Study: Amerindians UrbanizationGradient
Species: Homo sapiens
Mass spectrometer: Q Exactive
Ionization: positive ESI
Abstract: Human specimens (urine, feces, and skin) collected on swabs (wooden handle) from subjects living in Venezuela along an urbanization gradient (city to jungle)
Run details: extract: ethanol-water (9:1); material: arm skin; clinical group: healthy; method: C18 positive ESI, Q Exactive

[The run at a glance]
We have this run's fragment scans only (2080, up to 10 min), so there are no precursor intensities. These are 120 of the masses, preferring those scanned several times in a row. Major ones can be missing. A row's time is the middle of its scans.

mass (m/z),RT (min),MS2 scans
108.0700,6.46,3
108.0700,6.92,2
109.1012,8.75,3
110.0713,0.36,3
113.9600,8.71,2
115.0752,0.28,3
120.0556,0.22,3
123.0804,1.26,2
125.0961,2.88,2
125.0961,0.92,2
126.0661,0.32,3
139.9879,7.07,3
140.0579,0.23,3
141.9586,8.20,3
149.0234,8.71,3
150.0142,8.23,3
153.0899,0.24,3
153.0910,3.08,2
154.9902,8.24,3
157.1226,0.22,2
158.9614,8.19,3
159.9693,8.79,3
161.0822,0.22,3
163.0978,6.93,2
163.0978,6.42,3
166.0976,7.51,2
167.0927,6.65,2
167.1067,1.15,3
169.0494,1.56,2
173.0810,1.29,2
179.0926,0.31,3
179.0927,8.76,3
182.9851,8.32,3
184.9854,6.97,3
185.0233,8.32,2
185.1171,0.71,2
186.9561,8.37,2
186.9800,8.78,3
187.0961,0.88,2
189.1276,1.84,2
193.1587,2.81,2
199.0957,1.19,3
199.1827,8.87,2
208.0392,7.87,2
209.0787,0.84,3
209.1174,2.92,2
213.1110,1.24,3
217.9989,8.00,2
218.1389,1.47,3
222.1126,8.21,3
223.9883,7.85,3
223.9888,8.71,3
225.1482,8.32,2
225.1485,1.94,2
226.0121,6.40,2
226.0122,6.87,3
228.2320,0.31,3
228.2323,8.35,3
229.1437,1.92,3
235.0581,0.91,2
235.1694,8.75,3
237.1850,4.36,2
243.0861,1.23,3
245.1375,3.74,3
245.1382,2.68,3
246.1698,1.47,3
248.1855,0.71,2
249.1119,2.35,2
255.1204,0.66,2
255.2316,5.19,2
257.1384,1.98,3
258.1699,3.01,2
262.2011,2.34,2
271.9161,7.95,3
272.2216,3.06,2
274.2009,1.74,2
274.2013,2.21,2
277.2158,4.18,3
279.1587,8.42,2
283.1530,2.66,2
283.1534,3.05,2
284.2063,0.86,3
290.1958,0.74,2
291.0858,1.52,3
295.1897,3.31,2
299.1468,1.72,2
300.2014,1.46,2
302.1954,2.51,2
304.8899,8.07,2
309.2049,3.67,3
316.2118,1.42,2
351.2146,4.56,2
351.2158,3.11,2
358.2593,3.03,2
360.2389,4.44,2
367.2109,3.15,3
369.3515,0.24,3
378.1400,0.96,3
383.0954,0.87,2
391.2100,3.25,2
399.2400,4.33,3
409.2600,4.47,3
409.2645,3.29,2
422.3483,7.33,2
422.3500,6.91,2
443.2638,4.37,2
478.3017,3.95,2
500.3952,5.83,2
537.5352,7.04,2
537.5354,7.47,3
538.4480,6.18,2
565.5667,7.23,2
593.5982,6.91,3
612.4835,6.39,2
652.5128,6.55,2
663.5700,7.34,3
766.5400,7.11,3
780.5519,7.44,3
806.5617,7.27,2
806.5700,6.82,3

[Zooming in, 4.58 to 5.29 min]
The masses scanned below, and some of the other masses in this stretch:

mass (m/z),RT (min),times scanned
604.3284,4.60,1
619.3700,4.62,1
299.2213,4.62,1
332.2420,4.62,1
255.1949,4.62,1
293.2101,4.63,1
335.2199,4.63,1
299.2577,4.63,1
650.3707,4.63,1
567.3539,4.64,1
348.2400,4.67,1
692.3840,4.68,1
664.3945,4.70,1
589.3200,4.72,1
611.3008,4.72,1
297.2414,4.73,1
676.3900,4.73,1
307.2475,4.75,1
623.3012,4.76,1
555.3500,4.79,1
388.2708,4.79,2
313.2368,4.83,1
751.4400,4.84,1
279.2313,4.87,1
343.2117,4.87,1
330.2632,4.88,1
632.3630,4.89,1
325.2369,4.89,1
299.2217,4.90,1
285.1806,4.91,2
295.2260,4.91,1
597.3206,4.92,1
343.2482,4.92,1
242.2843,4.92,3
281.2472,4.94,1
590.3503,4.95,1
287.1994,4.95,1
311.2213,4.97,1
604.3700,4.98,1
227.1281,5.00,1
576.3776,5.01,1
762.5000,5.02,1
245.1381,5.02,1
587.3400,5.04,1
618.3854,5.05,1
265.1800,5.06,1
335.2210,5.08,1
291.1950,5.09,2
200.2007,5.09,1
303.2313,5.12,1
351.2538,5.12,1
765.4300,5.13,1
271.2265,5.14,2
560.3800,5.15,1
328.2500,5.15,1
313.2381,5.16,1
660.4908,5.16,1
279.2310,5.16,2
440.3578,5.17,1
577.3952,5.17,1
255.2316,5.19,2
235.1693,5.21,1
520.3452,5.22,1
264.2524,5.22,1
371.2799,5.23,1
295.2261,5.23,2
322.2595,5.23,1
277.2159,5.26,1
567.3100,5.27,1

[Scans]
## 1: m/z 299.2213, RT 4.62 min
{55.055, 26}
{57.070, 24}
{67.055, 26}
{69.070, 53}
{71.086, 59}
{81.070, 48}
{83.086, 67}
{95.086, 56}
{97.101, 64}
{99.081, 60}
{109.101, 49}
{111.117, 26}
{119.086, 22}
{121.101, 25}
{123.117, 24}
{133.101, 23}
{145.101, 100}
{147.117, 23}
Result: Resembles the [M+H]+ spectrum of FA 18:2;O (m/z 297.2424); the precursor differs by +O -CH2. That gives C17H30O4 ([M+H]+). The link is tentative.
Peak formulas, by exact mass: 55.055 = C4H7+ | 57.070 = C4H9+ | 67.055 = C5H7+ | 69.070 = C5H9+ | 71.086 = C5H11+ | 81.070 = C6H9+ | 83.086 = C6H11+ | 95.086 = C7H11+ | 97.101 = C7H13+ | 99.081 = C6H11O+ | 109.101 = C8H13+ | 111.117 = C8H15+ | 119.086 = C9H11+ | 123.117 = C9H15+ | 145.101 = C11H13+ | 147.117 = C11H15+

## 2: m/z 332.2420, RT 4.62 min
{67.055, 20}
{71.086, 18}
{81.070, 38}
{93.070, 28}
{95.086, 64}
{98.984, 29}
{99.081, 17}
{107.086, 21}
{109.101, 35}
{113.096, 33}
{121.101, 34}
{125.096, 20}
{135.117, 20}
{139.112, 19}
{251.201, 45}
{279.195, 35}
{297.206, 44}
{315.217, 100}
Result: Ion C17H34NO5+, likely [M+NH4]+ of C17H30O5; structure open. (p = 0.97).
Peak formulas, by exact mass: 67.055 = C5H7+ | 71.086 = C5H11+ | 81.070 = C6H9+ | 93.070 = C7H9+ | 95.086 = C7H11+ | 99.081 = C6H11O+ | 107.086 = C8H11+ | 109.101 = C8H13+ | 113.096 = C7H13O+ | 135.117 = C10H15+ | 139.112 = C9H15O+ | 251.201 = C16H27O2+ | 279.195 = C17H27O3+ (2 H2O + NH3 lost) | 297.206 = C17H29O4+ (H2O + NH3 lost) | 315.217 = C17H31O5+ (NH3 lost)

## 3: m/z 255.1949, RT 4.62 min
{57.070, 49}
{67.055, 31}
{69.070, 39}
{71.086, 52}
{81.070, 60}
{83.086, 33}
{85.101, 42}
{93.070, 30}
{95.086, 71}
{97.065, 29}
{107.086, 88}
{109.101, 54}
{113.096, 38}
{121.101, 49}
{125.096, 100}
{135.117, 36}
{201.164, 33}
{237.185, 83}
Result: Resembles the [M+H-H2O]+ spectrum of 8-hydroxy-8-(3-octyloxiran-2-yl)octanoic acid (CCCCCCCCC1OC1C(O)CCCCCCC(=O)O, m/z 297.2424); the precursor differs by -C3H6. Ion formula C15H27O3+. The scaffold is a hypothesis.
Peak formulas, by exact mass: 57.070 = C4H9+ | 67.055 = C5H7+ | 69.070 = C5H9+ | 71.086 = C5H11+ | 81.070 = C6H9+ | 83.086 = C6H11+ | 85.101 = C6H13+ | 93.070 = C7H9+ | 95.086 = C7H11+ | 97.065 = C6H9O+ | 107.086 = C8H11+ | 109.101 = C8H13+ | 113.096 = C7H13O+ | 135.117 = C10H15+ | 201.164 = C15H21+ (3 H2O lost) | 237.185 = C15H25O2+ (H2O lost)

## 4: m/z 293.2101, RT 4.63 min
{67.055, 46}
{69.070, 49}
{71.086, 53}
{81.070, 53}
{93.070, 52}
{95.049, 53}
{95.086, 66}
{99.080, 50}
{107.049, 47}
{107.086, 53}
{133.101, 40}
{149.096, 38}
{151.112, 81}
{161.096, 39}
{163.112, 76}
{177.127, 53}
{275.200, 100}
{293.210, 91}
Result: Ion formula C18H29O3+; adduct and structure open. (p = 1.00). Likely class: Fatty Acyls.
Peak formulas, by exact mass: 67.055 = C5H7+ | 69.070 = C5H9+ | 71.086 = C5H11+ | 81.070 = C6H9+ | 93.070 = C7H9+ | 95.049 = C6H7O+ | 95.086 = C7H11+ | 99.080 = C6H11O+ | 107.049 = C7H7O+ | 107.086 = C8H11+ | 149.096 = C10H13O+ | 151.112 = C10H15O+ | 161.096 = C11H13O+ | 163.112 = C11H15O+ | 177.127 = C12H17O+ | 275.200 = C18H27O2+ (H2O lost) | 293.210 = precursor

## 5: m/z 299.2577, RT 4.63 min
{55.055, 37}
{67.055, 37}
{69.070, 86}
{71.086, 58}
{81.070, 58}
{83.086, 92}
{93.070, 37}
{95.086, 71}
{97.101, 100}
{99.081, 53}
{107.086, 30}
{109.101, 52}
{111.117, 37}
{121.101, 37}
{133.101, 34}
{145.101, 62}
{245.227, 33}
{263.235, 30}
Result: Ion formula C18H35O3+; adduct and structure open. (p = 1.00).
Peak formulas, by exact mass: 55.055 = C4H7+ | 67.055 = C5H7+ | 69.070 = C5H9+ | 71.086 = C5H11+ | 81.070 = C6H9+ | 83.086 = C6H11+ | 93.070 = C7H9+ | 95.086 = C7H11+ | 97.101 = C7H13+ | 99.081 = C6H11O+ | 107.086 = C8H11+ | 109.101 = C8H13+ | 111.117 = C8H15+ | 145.101 = C11H13+ | 245.227 = C18H29+ (3 H2O lost)

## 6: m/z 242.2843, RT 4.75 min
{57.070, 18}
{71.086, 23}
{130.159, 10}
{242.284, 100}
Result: Ion formula C16H36N+; adduct and structure open. (p = 1.00). Likely class: Organonitrogen compounds.
Peak formulas, by exact mass: 57.070 = C4H9+ | 71.086 = C5H11+ | 130.159 = C8H20N+ | 242.284 = precursor

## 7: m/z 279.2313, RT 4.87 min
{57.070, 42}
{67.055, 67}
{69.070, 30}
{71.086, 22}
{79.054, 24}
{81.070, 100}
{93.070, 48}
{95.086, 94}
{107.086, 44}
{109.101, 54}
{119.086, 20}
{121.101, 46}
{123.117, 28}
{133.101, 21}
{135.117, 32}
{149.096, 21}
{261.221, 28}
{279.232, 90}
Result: Ion formula C18H31O2+; adduct and structure open. (p = 1.00). Likely class: Fatty Acyls.
Peak formulas, by exact mass: 57.070 = C4H9+ | 67.055 = C5H7+ | 69.070 = C5H9+ | 71.086 = C5H11+ | 79.054 = C6H7+ | 81.070 = C6H9+ | 93.070 = C7H9+ | 95.086 = C7H11+ | 107.086 = C8H11+ | 109.101 = C8H13+ | 119.086 = C9H11+ | 123.117 = C9H15+ | 135.117 = C10H15+ | 149.096 = C10H13O+ | 261.221 = C18H29O+ (H2O lost) | 279.232 = precursor

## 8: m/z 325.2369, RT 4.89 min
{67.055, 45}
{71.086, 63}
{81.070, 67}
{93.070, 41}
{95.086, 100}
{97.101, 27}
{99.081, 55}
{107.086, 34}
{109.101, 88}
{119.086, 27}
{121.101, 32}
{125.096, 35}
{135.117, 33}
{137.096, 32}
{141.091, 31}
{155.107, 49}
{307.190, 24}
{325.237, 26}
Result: Ion formula probably C19H33O4+. (p = 0.81).
Peak formulas, by exact mass: 67.055 = C5H7+ | 71.086 = C5H11+ | 81.070 = C6H9+ | 93.070 = C7H9+ | 95.086 = C7H11+ | 97.101 = C7H13+ | 99.081 = C6H11O+ | 107.086 = C8H11+ | 109.101 = C8H13+ | 119.086 = C9H11+ | 135.117 = C10H15+ | 137.096 = C9H13O+ | 141.091 = C8H13O2+ | 155.107 = C9H15O2+ | 325.237 = precursor

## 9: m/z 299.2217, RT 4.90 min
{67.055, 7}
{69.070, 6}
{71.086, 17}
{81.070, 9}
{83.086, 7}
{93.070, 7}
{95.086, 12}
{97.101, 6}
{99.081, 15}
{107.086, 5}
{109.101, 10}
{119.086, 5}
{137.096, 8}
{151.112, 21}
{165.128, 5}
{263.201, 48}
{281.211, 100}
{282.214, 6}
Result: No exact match. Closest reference: FA 18:2;O ([M+H]+ 297.2424), shifted by +1.9793 (+O -CH2). Likely C17H30O4, observed as [M+H]+. The formula is firmer than the structure.
Peak formulas, by exact mass: 81.070 = C6H9+ | 83.086 = C6H11+ | 93.070 = C7H9+ | 95.086 = C7H11+ | 97.101 = C7H13+ | 99.081 = C6H11O+ | 107.086 = C8H11+ | 109.101 = C8H13+ | 119.086 = C9H11+ | 137.096 = C9H13O+ | 151.112 = C10H15O+ | 165.128 = C11H17O+ | 263.201 = C17H27O2+ (2 H2O lost) | 281.211 = C17H29O3+ (H2O lost)

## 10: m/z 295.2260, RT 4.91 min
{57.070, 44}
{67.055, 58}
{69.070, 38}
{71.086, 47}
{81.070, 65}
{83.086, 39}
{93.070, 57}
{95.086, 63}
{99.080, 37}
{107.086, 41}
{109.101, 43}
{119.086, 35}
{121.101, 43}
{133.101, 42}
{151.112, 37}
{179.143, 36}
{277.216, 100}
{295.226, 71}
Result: Ion formula C18H31O3+; adduct and structure open. (p = 1.00).
Peak formulas, by exact mass: 57.070 = C4H9+ | 67.055 = C5H7+ | 69.070 = C5H9+ | 71.086 = C5H11+ | 81.070 = C6H9+ | 83.086 = C6H11+ | 93.070 = C7H9+ | 95.086 = C7H11+ | 99.080 = C6H11O+ | 107.086 = C8H11+ | 109.101 = C8H13+ | 119.086 = C9H11+ | 151.112 = C10H15O+ | 179.143 = C12H19O+ | 277.216 = C18H29O2+ (H2O lost) | 295.226 = precursor

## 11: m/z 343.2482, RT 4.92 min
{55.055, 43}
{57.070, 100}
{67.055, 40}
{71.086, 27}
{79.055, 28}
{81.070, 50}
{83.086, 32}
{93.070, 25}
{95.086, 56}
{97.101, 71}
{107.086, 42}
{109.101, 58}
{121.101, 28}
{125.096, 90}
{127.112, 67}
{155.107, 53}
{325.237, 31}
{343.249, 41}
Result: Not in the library, but it fragments like FA 18:2;O offset by +46.0055 = +CH2O2. Ion C19H35O5+, neutral C19H34O5. The formula is firmer than the structure.
Peak formulas, by exact mass: 55.055 = C4H7+ | 57.070 = C4H9+ | 67.055 = C5H7+ | 71.086 = C5H11+ | 79.055 = C6H7+ | 81.070 = C6H9+ | 83.086 = C6H11+ | 93.070 = C7H9+ | 95.086 = C7H11+ | 97.101 = C7H13+ | 107.086 = C8H11+ | 109.101 = C8H13+ | 155.107 = C9H15O2+ | 325.237 = C19H33O4+ (H2O lost) | 343.249 = precursor

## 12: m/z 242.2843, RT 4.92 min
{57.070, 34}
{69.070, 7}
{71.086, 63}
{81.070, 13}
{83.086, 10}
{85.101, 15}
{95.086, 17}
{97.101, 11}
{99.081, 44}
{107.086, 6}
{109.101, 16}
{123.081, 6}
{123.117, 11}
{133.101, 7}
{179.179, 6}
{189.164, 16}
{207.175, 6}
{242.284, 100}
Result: Ion formula C16H36N+; adduct and structure open. (p = 0.98).
Peak formulas, by exact mass: 57.070 = C4H9+ | 69.070 = C5H9+ | 71.086 = C5H11+ | 83.086 = C6H11+ | 85.101 = C6H13+ | 97.101 = C7H13+ | 242.284 = precursor

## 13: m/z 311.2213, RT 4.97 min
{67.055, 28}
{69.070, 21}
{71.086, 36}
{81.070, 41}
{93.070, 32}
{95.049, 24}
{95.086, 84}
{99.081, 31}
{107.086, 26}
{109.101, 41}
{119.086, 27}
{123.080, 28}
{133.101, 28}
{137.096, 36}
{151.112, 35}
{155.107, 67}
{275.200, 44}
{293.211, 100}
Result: Ion formula C18H31O4+; adduct and structure open. (p = 1.00).
Peak formulas, by exact mass: 67.055 = C5H7+ | 69.070 = C5H9+ | 71.086 = C5H11+ | 81.070 = C6H9+ | 93.070 = C7H9+ | 95.049 = C6H7O+ | 95.086 = C7H11+ | 99.081 = C6H11O+ | 107.086 = C8H11+ | 109.101 = C8H13+ | 119.086 = C9H11+ | 137.096 = C9H13O+ | 151.112 = C10H15O+ | 155.107 = C9H15O2+ | 275.200 = C18H27O2+ (2 H2O lost) | 293.211 = C18H29O3+ (H2O lost)

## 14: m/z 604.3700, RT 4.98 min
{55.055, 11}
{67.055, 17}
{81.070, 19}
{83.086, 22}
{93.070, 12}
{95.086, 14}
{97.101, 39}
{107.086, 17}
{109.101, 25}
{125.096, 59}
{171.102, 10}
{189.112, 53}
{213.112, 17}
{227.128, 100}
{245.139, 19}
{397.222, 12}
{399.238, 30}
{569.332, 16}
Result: Ion C30H54NO11+, likely [M+NH4]+ of C30H50O11; structure open. (p = 0.99). Likely class: Glycerolipids.
Peak formulas, by exact mass: 55.055 = C4H7+ | 67.055 = C5H7+ | 81.070 = C6H9+ | 83.086 = C6H11+ | 93.070 = C7H9+ | 95.086 = C7H11+ | 97.101 = C7H13+ | 107.086 = C8H11+ | 109.101 = C8H13+ | 171.102 = C9H15O3+ | 189.112 = C9H17O4+ | 213.112 = C11H17O4+ | 227.128 = C12H19O4+ | 245.139 = C12H21O5+ | 397.222 = C21H33O7+ | 399.238 = C21H35O7+ | 569.332 = C30H49O10+ (H2O + NH3 lost)

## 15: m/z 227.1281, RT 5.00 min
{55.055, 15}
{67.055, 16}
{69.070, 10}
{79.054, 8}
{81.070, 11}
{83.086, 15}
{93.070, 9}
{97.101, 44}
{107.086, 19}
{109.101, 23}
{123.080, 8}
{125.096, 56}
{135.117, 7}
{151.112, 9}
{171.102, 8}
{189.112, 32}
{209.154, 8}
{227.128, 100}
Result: Ion formula C12H19O4+; adduct and structure open. May be an in-source fragment. (p = 1.00).
Peak formulas, by exact mass: 55.055 = C4H7+ | 67.055 = C5H7+ | 69.070 = C5H9+ | 79.054 = C6H7+ | 81.070 = C6H9+ | 83.086 = C6H11+ | 93.070 = C7H9+ | 97.101 = C7H13+ | 107.086 = C8H11+ | 109.101 = C8H13+ | 135.117 = C10H15+ (C2H4O4 lost) | 151.112 = C10H15O+ (C2H4O3 lost) | 171.102 = C9H15O3+ (C3H4O lost) | 189.112 = C9H17O4+ (C3H2 lost) | 227.128 = precursor

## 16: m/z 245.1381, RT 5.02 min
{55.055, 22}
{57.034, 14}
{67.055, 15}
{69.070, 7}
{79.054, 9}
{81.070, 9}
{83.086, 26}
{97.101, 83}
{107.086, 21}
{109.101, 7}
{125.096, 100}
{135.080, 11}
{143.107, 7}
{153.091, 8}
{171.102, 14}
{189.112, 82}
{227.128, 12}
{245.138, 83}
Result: Ion formula C12H21O5+; adduct and structure open. (p = 1.00).
Peak formulas, by exact mass: 55.055 = C4H7+ | 57.034 = C3H5O+ | 67.055 = C5H7+ | 69.070 = C5H9+ | 79.054 = C6H7+ | 81.070 = C6H9+ | 83.086 = C6H11+ | 97.101 = C7H13+ | 107.086 = C8H11+ | 109.101 = C8H13+ | 143.107 = C8H15O2+ | 153.091 = C9H13O2+ (C3H8O3 lost) | 171.102 = C9H15O3+ (C3H6O2 lost) | 189.112 = C9H17O4+ (C3H4O lost) | 227.128 = C12H19O4+ (H2O lost) | 245.138 = precursor

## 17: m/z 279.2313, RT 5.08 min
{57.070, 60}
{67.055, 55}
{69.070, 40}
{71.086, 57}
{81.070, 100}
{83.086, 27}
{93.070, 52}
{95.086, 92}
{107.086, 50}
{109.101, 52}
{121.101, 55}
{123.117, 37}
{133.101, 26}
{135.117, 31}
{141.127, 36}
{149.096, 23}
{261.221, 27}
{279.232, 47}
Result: Ion formula C18H31O2+; adduct and structure open. (p = 1.00).
Peak formulas, by exact mass: 57.070 = C4H9+ | 67.055 = C5H7+ | 69.070 = C5H9+ | 71.086 = C5H11+ | 81.070 = C6H9+ | 83.086 = C6H11+ | 93.070 = C7H9+ | 95.086 = C7H11+ | 107.086 = C8H11+ | 109.101 = C8H13+ | 123.117 = C9H15+ | 135.117 = C10H15+ | 141.127 = C9H17O+ | 149.096 = C10H13O+ | 261.221 = C18H29O+ (H2O lost) | 279.232 = precursor

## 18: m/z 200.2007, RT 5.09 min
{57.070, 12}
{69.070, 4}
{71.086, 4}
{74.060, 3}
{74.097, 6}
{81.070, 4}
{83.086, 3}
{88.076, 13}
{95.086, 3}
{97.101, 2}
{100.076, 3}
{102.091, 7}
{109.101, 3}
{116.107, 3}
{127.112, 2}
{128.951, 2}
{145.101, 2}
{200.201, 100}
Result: Ion C12H26NO+, likely [M+H]+ of C12H25NO; structure open. (p = 0.92).
Chance of each structure for C12H25NO [M+H]+: Dodecanamide, CCCCCCCCCCCC(N)=O: 0.38 | N,N-Dimethyldecanamide, CCCCCCCCCC(=O)N(C)C: 0.06 | other: 0.56
Peak formulas, by exact mass: 57.070 = C4H9+ | 69.070 = C5H9+ | 71.086 = C5H11+ | 74.060 = C3H8NO+ | 74.097 = C4H12N+ | 81.070 = C6H9+ | 83.086 = C6H11+ | 88.076 = C4H10NO+ | 95.086 = C7H11+ | 97.101 = C7H13+ | 100.076 = C5H10NO+ | 102.091 = C5H12NO+ (C7H14 lost) | 109.101 = C8H13+ | 116.107 = C6H14NO+ (C6H12 lost) | 127.112 = C8H15O+ (C4H11N lost) | 200.201 = precursor

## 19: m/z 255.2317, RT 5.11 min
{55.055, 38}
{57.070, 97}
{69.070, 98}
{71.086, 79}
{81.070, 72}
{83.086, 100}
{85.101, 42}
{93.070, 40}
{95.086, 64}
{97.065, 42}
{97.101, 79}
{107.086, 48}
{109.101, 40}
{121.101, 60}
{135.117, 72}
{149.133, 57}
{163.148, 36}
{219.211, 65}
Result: Ion formula C16H31O2+; adduct and structure open. (p = 1.00). Likely class: Fatty Acyls.
Peak formulas, by exact mass: 55.055 = C4H7+ | 57.070 = C4H9+ | 69.070 = C5H9+ | 71.086 = C5H11+ | 81.070 = C6H9+ | 83.086 = C6H11+ | 85.101 = C6H13+ | 93.070 = C7H9+ | 95.086 = C7H11+ | 97.065 = C6H9O+ | 97.101 = C7H13+ | 107.086 = C8H11+ | 109.101 = C8H13+ | 135.117 = C10H15+ | 219.211 = C16H27+ (2 H2O lost)

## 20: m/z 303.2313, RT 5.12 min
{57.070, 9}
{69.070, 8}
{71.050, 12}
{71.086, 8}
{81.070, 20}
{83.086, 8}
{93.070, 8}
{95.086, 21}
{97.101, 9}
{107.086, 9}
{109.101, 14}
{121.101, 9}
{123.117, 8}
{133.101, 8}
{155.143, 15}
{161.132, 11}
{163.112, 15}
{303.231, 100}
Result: Ion formula C20H31O2+; adduct and structure open. (p = 0.98).
Peak formulas, by exact mass: 57.070 = C4H9+ | 69.070 = C5H9+ | 71.050 = C4H7O+ | 71.086 = C5H11+ | 81.070 = C6H9+ | 83.086 = C6H11+ | 93.070 = C7H9+ | 95.086 = C7H11+ | 97.101 = C7H13+ | 107.086 = C8H11+ | 109.101 = C8H13+ | 123.117 = C9H15+ | 155.143 = C10H19O+ | 161.132 = C12H17+ | 163.112 = C11H15O+ | 303.231 = precursor

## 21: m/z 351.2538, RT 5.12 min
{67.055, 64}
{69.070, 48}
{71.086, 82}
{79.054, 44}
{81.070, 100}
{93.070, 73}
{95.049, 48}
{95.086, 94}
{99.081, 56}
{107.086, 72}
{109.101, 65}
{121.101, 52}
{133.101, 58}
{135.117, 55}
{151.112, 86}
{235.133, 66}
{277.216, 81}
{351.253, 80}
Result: Ion formula C21H35O4+; adduct and structure open. (p = 1.00).
Peak formulas, by exact mass: 67.055 = C5H7+ | 69.070 = C5H9+ | 71.086 = C5H11+ | 79.054 = C6H7+ | 81.070 = C6H9+ | 93.070 = C7H9+ | 95.049 = C6H7O+ | 95.086 = C7H11+ | 99.081 = C6H11O+ | 107.086 = C8H11+ | 109.101 = C8H13+ | 135.117 = C10H15+ | 151.112 = C10H15O+ | 235.133 = C14H19O3+ | 277.216 = C18H29O2+ (C3H6O2 lost) | 351.253 = precursor

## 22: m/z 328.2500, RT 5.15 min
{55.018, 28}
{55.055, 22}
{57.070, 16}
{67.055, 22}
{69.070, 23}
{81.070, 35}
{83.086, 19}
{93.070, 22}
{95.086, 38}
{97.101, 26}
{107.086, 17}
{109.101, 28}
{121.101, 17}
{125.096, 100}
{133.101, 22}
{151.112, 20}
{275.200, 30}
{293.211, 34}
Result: Ion C18H34NO4+, likely [M+NH4]+ of C18H30O4; structure open. (p = 0.97).
Peak formulas, by exact mass: 55.018 = C3H3O+ | 55.055 = C4H7+ | 57.070 = C4H9+ | 67.055 = C5H7+ | 69.070 = C5H9+ | 81.070 = C6H9+ | 83.086 = C6H11+ | 93.070 = C7H9+ | 95.086 = C7H11+ | 97.101 = C7H13+ | 107.086 = C8H11+ | 109.101 = C8H13+ | 151.112 = C10H15O+ | 275.200 = C18H27O2+ (2 H2O + NH3 lost) | 293.211 = C18H29O3+ (H2O + NH3 lost)

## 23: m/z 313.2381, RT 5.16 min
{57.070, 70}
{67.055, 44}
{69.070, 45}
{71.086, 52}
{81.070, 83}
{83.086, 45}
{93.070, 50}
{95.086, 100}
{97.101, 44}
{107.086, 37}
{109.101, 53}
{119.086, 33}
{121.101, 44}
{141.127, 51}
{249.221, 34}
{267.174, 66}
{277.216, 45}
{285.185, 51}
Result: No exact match. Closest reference: 8-hydroxy-8-(3-octyloxiran-2-yl)octanoic acid, CCCCCCCCC1OC1C(O)CCCCCCC(=O)O ([M+H-H2O]+ 297.2424), shifted by +15.9949 (+O). Ion formula C18H33O4+. The link is tentative.
Peak formulas, by exact mass: 57.070 = C4H9+ | 67.055 = C5H7+ | 69.070 = C5H9+ | 71.086 = C5H11+ | 81.070 = C6H9+ | 83.086 = C6H11+ | 93.070 = C7H9+ | 95.086 = C7H11+ | 97.101 = C7H13+ | 107.086 = C8H11+ | 109.101 = C8H13+ | 119.086 = C9H11+ | 141.127 = C9H17O+ | 249.221 = C17H29O+ (CH2O2 + H2O lost) | 277.216 = C18H29O2+ (2 H2O lost)

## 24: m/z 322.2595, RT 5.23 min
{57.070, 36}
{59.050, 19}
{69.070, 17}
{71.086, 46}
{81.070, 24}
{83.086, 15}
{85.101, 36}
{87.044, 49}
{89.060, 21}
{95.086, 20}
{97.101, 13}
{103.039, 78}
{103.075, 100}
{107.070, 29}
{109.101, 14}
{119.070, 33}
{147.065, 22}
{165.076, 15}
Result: Ion C16H36NO5+, likely [M+NH4]+ of C16H32O5; structure open. (p = 0.97).
Peak formulas, by exact mass: 57.070 = C4H9+ | 59.050 = C3H7O+ | 69.070 = C5H9+ | 71.086 = C5H11+ | 81.070 = C6H9+ | 83.086 = C6H11+ | 85.101 = C6H13+ | 87.044 = C4H7O2+ | 89.060 = C4H9O2+ | 95.086 = C7H11+ | 97.101 = C7H13+ | 103.039 = C4H7O3+ | 103.075 = C5H11O2+ | 107.070 = C4H11O3+ | 109.101 = C8H13+ | 119.070 = C5H11O3+ | 147.065 = C6H11O4+ | 165.076 = C6H13O5+

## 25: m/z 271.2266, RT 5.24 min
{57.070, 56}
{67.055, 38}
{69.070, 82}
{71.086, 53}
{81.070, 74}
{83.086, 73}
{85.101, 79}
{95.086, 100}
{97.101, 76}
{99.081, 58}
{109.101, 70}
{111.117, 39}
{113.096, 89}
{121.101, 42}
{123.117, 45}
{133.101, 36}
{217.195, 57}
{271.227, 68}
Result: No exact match. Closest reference: FA 18:2;O ([M+H]+ 297.2424), shifted by -26.0157 (-C2H2). That gives C16H30O3 ([M+H]+). Most simply C2H2 fewer, position undetermined. The scaffold is a hypothesis.
Peak formulas, by exact mass: 57.070 = C4H9+ | 67.055 = C5H7+ | 69.070 = C5H9+ | 71.086 = C5H11+ | 81.070 = C6H9+ | 83.086 = C6H11+ | 85.101 = C6H13+ | 95.086 = C7H11+ | 97.101 = C7H13+ | 99.081 = C6H11O+ | 109.101 = C8H13+ | 111.117 = C8H15+ | 113.096 = C7H13O+ | 123.117 = C9H15+ | 217.195 = C16H25+ (3 H2O lost) | 271.227 = precursor

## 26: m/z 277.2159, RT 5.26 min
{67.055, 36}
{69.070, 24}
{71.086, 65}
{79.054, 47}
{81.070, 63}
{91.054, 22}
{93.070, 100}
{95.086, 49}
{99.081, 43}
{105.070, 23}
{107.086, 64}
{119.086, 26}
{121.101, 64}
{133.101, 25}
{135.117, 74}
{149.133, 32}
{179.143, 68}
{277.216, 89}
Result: Ion formula C18H29O2+; adduct and structure open. (p = 1.00).
Peak formulas, by exact mass: 67.055 = C5H7+ | 69.070 = C5H9+ | 71.086 = C5H11+ | 79.054 = C6H7+ | 81.070 = C6H9+ | 91.054 = C7H7+ | 93.070 = C7H9+ | 95.086 = C7H11+ | 99.081 = C6H11O+ | 105.070 = C8H9+ | 107.086 = C8H11+ | 119.086 = C9H11+ | 135.117 = C10H15+ | 149.133 = C11H17+ | 179.143 = C12H19O+ (C6H10O lost) | 277.216 = precursor

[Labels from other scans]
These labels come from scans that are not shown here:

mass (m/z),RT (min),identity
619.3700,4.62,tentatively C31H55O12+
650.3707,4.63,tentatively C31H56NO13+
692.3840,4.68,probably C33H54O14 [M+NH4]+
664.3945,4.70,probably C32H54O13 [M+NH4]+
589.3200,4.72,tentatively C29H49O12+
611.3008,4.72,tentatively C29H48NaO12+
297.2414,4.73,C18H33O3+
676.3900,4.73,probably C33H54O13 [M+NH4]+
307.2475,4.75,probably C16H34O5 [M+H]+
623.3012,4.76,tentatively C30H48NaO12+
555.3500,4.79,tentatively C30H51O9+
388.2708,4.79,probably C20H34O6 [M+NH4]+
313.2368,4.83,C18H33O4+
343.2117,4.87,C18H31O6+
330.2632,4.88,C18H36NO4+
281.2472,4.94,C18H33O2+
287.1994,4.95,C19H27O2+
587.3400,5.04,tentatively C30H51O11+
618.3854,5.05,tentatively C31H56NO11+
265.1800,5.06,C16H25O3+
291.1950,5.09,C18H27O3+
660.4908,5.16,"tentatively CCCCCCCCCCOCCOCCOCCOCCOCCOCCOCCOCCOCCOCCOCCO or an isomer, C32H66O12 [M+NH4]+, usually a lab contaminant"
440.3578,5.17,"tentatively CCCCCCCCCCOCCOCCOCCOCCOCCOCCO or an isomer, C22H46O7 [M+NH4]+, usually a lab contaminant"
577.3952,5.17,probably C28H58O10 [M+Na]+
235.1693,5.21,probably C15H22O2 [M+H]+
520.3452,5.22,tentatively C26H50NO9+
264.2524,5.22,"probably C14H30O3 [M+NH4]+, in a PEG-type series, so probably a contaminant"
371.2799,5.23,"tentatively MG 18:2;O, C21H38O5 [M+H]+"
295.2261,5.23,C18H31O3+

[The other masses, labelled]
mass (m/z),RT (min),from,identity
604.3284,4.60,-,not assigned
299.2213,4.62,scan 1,probably C17H30O4 [M+H]+
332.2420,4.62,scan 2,probably C17H30O5 [M+NH4]+
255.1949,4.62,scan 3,C15H27O3+
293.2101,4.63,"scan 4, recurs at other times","C18H29O3+ (perhaps background, or a peak's tail)"
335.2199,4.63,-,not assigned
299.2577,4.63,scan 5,C18H35O3+
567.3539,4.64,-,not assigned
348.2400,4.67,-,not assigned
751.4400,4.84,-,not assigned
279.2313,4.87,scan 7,C18H31O2+
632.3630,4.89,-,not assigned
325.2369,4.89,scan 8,tentatively C19H33O4+
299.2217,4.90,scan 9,probably C17H30O4 [M+H]+
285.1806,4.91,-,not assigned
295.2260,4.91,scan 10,C18H31O3+
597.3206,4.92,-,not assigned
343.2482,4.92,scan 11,C19H35O5+
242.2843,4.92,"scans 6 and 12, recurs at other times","C16H36N+ (perhaps background, or a peak's tail)"
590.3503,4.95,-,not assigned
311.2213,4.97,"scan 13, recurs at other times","C18H31O4+ (perhaps background, or a peak's tail)"
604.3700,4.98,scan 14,probably C30H50O11 [M+NH4]+
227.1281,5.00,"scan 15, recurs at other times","C12H19O4+ (perhaps background, or a peak's tail)"
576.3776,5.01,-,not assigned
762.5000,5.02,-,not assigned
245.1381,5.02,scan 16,C12H21O5+
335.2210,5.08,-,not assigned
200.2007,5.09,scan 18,probably C12H25NO [M+H]+
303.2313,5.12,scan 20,C20H31O2+
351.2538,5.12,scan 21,C21H35O4+
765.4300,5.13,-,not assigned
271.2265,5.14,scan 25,probably C16H30O3 [M+H]+
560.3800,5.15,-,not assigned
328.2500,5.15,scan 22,probably C18H30O4 [M+NH4]+
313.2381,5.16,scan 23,C18H33O4+
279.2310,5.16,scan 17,C18H31O2+
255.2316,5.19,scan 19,C16H31O2+
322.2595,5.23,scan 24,probably C16H32O5 [M+NH4]+
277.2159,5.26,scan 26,C18H29O2+
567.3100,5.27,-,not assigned